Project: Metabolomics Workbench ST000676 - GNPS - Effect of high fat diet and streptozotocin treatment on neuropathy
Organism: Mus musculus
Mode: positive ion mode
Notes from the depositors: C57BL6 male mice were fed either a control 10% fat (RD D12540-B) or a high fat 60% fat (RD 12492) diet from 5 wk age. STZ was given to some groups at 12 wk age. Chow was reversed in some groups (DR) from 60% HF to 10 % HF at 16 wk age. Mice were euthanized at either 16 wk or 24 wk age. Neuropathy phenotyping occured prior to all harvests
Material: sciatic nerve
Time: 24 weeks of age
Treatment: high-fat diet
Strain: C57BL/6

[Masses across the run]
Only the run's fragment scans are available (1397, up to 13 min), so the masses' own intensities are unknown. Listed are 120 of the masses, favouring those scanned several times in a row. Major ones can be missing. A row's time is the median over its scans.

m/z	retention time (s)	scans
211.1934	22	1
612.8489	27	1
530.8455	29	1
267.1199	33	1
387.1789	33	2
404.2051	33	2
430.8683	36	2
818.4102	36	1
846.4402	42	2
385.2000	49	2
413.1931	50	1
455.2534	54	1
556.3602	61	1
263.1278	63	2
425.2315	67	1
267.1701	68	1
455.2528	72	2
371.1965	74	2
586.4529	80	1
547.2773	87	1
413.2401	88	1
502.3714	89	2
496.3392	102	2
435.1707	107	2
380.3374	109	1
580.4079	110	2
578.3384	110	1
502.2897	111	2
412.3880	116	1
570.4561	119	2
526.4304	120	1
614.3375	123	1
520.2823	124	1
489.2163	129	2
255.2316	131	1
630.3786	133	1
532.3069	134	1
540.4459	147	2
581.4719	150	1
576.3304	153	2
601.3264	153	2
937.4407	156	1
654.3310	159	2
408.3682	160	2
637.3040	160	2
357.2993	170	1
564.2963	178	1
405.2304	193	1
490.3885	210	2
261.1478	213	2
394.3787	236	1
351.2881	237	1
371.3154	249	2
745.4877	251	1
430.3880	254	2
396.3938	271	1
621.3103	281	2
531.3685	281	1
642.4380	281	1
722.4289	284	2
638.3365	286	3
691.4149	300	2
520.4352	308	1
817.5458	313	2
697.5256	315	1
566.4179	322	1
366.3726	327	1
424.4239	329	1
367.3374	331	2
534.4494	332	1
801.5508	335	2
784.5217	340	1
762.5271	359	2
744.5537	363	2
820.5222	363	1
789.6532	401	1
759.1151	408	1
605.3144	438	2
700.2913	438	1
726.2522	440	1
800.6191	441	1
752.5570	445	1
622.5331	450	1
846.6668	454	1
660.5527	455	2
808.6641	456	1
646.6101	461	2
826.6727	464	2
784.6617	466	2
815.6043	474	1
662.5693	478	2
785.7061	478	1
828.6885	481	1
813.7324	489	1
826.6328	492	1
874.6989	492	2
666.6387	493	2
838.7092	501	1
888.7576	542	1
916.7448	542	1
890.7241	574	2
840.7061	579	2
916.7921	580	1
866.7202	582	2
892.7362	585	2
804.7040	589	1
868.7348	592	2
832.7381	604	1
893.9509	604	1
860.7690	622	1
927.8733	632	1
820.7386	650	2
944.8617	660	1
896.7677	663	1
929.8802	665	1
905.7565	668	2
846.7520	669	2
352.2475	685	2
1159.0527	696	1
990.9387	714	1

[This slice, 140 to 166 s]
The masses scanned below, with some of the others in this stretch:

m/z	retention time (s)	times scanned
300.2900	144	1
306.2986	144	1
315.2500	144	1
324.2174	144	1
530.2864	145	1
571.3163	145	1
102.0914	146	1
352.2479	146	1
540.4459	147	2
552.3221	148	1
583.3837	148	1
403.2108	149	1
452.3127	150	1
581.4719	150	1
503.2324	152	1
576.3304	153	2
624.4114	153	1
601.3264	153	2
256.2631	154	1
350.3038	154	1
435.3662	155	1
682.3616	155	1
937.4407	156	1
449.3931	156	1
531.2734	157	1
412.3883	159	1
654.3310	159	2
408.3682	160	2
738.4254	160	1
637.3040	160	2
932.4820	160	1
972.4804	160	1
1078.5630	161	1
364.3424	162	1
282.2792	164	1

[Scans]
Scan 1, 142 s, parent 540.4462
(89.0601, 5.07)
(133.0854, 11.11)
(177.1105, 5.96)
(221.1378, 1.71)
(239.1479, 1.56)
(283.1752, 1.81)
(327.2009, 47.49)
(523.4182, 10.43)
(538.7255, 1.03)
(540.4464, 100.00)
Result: C28H62NO8+; most likely C28H58O8 as [M+NH4]+. No structure assigned.
Fragment ions: 327.2009: C14H31O8+ | 523.4182: C28H59O8+ | 540.4464: C28H62NO8+ precursor
Ranked candidates for C28H58O8 [M+NH4]+: 0.26 CCCCCCCCCCCCCCOCCOCCOCCOCCOCCOCCOCCO | 0.06 CCCCCCCCCCCCC(C)OCCOCCOCCOCCOCCOCCOCCO (in silico) | 0.68 not listed

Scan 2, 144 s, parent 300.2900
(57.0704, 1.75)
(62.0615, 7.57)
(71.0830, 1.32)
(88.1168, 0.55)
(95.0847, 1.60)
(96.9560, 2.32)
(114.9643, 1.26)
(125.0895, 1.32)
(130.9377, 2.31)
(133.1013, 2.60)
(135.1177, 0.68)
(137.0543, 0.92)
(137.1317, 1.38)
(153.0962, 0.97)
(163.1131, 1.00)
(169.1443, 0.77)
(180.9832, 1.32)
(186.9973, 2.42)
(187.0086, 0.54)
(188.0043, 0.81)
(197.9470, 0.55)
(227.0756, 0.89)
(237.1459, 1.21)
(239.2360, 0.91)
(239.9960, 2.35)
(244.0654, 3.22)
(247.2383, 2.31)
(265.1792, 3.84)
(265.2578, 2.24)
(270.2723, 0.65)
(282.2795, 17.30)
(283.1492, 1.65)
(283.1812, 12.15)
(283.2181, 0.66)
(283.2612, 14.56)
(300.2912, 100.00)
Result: Tentatively Palmitoylethanolamide, CCCCCCCCCCCCCCCC(=O)NCCO or a related isomer (C18H37NO2, [M+H]+).

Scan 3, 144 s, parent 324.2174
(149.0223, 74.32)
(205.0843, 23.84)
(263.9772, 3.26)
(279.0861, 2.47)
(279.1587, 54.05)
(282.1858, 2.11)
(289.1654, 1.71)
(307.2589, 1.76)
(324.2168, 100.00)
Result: Tentative composition C18H30NO4+. This scan alone may not settle the call.
Fragment ions: 149.0223: C8H5O3+ | 279.1587: C16H23O4+ | 324.2168: C18H30NO4+ precursor
Ranked candidates for C18H26O4 [M+NH4]+: 0.11 Dipentyl phthalate, CCCCCOC(=O)c1ccccc1C(=O)OCCCCC | 0.89 not listed

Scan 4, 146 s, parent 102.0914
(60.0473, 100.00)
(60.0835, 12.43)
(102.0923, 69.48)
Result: Tentative composition C5H12NO+.

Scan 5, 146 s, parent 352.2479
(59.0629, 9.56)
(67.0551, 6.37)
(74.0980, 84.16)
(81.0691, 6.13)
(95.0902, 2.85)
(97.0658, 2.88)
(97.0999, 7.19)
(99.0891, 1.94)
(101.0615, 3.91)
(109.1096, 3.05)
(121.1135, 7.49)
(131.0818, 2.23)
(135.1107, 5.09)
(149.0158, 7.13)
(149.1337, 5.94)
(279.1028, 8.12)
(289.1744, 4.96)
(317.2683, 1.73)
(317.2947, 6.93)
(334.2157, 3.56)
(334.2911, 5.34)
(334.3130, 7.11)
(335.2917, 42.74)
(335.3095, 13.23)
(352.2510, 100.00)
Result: Fragments with one fitting formula: 81.0691 C6H9+, 67.0551 C5H7+. No confident formula. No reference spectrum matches.

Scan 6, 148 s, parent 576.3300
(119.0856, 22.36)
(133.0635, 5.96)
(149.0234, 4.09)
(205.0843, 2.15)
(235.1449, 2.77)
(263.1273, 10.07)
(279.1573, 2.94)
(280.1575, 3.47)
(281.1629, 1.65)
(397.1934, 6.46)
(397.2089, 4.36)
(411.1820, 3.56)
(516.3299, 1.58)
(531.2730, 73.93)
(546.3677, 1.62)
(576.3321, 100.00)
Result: Mass differences fit C2H7N to 531.2730. Fragments with one fitting formula: 119.0856 C9H11+. No confident formula. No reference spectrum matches.

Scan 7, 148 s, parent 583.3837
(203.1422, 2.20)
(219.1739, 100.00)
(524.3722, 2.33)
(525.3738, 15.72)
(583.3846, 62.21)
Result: Tentative composition C33H51N4O5+.
Fragment ions: 219.1739: C15H23O+ | 583.3846: C33H51N4O5+ precursor
Ranked candidates for C33H47N3O5 [M+NH4]+: 0.46 CC(C)(C)c1cc(Cn2c(=O)[nH]c(=O)n(Cc3cc(C(C)(C)C)c(O)c(C(C)(C)C)c3)c2=O)cc(C(C)(C)C)c1O | 0.54 not listed

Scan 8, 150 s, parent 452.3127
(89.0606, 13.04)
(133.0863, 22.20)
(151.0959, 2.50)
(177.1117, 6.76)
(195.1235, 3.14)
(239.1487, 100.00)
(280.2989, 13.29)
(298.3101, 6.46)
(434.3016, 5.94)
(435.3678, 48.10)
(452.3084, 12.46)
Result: Composition C22H47NO6P+; not identified further. This scan alone may not settle the call.

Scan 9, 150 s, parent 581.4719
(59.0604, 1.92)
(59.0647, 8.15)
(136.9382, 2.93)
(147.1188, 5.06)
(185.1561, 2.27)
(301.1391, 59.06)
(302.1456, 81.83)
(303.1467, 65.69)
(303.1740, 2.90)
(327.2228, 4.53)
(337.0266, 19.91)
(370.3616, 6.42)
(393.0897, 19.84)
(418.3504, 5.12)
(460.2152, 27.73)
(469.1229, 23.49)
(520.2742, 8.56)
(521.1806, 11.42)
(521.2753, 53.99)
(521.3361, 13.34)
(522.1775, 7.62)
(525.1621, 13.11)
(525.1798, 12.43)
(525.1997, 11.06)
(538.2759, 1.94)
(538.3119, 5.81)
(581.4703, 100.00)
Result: Tentative composition C30H65N2O8+. Another ion of the same compound would help confirm this.

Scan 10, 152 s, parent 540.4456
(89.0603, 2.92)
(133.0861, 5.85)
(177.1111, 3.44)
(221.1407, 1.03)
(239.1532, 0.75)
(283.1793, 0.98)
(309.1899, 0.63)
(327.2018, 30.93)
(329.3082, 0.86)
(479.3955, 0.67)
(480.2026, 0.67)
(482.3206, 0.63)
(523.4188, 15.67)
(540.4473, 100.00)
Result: C28H62NO8+; most likely C28H58O8 as [M+NH4]+. No structure assigned.
Fragment ions: 327.2018: C14H31O8+ | 523.4188: C28H59O8+ | 540.4473: C28H62NO8+ precursor
Ranked candidates for C28H58O8 [M+NH4]+: 0.26 CCCCCCCCCCCCCCOCCOCCOCCOCCOCCOCCOCCO | 0.06 CCCCCCCCCCCCC(C)OCCOCCOCCOCCOCCOCCOCCO (in silico) | 0.68 not listed

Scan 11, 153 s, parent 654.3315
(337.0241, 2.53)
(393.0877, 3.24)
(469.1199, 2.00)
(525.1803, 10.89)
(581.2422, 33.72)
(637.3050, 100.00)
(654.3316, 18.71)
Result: Tentatively CC(C)(C)c1ccc(OP2(=O)OCC3(CO2)COP(=O)(Oc2ccc(C(C)(C)C)cc2C(C)(C)C)OC3)c(C(C)(C)C)c1 (C33H50O8P2, [M+NH4]+).
Fragment ions: 525.1803: C25H35O8P2+ | 581.2422: C29H43O8P2+ | 637.3050: C33H51O8P2+ | 654.3316: C33H54NO8P2+ precursor
Ranked candidates for C33H50O8P2 [M+NH4]+: 0.63 CC(C)(C)c1ccc(OP2(=O)OCC3(CO2)COP(=O)(Oc2ccc(C(C)(C)C)cc2C(C)(C)C)OC3)c(C(C)(C)C)c1 | 0.37 not listed

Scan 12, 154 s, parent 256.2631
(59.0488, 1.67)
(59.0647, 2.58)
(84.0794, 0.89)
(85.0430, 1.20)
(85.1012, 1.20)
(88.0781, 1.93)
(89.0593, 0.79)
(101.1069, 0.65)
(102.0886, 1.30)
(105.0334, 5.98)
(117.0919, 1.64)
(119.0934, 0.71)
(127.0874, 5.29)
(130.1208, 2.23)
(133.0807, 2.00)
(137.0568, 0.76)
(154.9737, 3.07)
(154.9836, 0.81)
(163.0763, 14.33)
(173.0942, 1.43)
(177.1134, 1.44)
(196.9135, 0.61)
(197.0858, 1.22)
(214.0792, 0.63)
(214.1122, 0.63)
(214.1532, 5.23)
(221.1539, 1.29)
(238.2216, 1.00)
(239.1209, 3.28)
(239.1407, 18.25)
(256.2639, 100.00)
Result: Tentative composition C16H34NO+.

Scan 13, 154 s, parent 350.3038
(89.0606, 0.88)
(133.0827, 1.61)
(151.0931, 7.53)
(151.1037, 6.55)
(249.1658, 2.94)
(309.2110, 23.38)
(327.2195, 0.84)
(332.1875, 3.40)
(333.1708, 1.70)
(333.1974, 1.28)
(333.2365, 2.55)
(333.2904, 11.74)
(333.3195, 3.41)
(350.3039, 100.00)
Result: Tentative composition C22H40NO2+. This scan alone may not settle the call.

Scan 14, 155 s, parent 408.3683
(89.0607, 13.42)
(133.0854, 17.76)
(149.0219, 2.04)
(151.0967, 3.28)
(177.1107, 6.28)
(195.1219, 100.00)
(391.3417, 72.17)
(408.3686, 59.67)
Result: Tentatively 2-[2-[2-(2-tetradecoxyethoxy)ethoxy]ethoxy]ethanol, CCCCCCCCCCCCCCOCCOCCOCCOCCO or a related isomer (C22H46O5, [M+NH4]+). Class: Organooxygen compounds.
Fragment ions: 195.1219: C8H19O5+ | 391.3417: C22H47O5+ | 408.3686: C22H50NO5+ precursor

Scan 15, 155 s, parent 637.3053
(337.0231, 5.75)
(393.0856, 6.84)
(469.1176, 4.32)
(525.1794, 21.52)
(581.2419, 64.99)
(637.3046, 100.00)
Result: Appears at about the same time as scan 11, and the two masses fit one molecule, C33H50O8P2, as [M+NH4]+ there and [M+H]+ here. So this ion is probably C33H51O8P2+.
Fragment ions: 337.0231: C11H15O8P2+ | 393.0856: C15H23O8P2+ | 469.1176: C21H27O8P2+ | 525.1794: C25H35O8P2+ | 581.2419: C29H43O8P2+ | 637.3046: C33H51O8P2+ precursor

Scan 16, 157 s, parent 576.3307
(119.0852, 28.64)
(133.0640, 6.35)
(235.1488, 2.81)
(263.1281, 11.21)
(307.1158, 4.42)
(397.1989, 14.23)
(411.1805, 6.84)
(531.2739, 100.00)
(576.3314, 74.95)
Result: Mass differences fit C2H7N to 531.2739. Fragments with one fitting formula: 119.0852 C9H11+. Ranked ion formulas (unconfirmed): C35H46NO6+, score 0.45. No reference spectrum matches.

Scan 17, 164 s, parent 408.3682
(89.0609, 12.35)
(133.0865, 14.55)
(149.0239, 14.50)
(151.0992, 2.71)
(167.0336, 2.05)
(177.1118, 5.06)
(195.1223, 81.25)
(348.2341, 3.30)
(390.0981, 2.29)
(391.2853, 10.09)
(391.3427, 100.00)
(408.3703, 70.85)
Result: C22H50NO5+; most likely C22H46O5 as [M+NH4]+. No structure assigned. Class: Organooxygen compounds.
Fragment ions: 195.1223: C8H19O5+ | 391.3427: C22H47O5+ | 408.3703: C22H50NO5+ precursor
Ranked candidates for C22H46O5 [M+NH4]+: 0.50 2-[2-[2-(2-tetradecoxyethoxy)ethoxy]ethoxy]ethanol, CCCCCCCCCCCCCCOCCOCCOCCOCCO | 0.50 not listed

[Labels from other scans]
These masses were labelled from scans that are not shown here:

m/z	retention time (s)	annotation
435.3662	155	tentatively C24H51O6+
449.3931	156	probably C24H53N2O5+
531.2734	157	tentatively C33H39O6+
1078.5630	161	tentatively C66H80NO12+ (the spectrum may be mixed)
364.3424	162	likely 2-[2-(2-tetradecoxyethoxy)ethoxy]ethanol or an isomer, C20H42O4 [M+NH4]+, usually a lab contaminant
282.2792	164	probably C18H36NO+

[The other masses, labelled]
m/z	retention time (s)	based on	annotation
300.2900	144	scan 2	tentatively Palmitoylethanolamide or an isomer, C18H37NO2 [M+H]+
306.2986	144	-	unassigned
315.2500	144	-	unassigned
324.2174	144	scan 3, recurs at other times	tentatively C18H30NO4+ (perhaps background, or a peak's tail)
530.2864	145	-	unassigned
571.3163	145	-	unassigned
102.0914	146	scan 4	tentatively C5H12NO+
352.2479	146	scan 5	unassigned
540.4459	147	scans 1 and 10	probably C28H58O8 [M+NH4]+
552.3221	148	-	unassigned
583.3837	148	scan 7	tentatively C33H51N4O5+
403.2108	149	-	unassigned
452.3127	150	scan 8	probably C22H47NO6P+
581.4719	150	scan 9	tentatively C30H65N2O8+
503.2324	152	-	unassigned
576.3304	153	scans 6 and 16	unassigned
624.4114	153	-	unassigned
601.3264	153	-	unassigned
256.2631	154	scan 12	tentatively C16H34NO+
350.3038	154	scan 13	tentatively C22H40NO2+
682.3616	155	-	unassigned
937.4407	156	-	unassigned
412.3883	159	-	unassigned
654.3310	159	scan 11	tentatively CC(C)(C)c1ccc(OP2(=O)OCC3(CO2)COP(=O)(Oc2ccc(C(C)(C)C)cc2C(C)(C)C)OC3)c(C(C)(C)C)c1, C33H50O8P2 [M+NH4]+, usually a lab contaminant
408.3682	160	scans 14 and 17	tentatively 2-[2-[2-(2-tetradecoxyethoxy)ethoxy]ethoxy]ethanol or an isomer, C22H46O5 [M+NH4]+, usually a lab contaminant
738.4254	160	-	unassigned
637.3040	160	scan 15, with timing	probably [M+H]+ of the molecule that gives 654.3310 (C33H50O8P2), usually a lab contaminant
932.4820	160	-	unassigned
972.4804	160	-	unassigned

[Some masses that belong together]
- At 159 s, 2 masses probably come from one molecule, tentatively CC(C)(C)c1ccc(OP2(=O)OCC3(CO2)COP(=O)(Oc2ccc(C(C)(C)C)cc2C(C)(C)C)OC3)c(C(C)(C)C)c1 (C33H50O8P2), usually a lab contaminant: 654.3310 [M+NH4]+ and 637.3040 [M+H]+.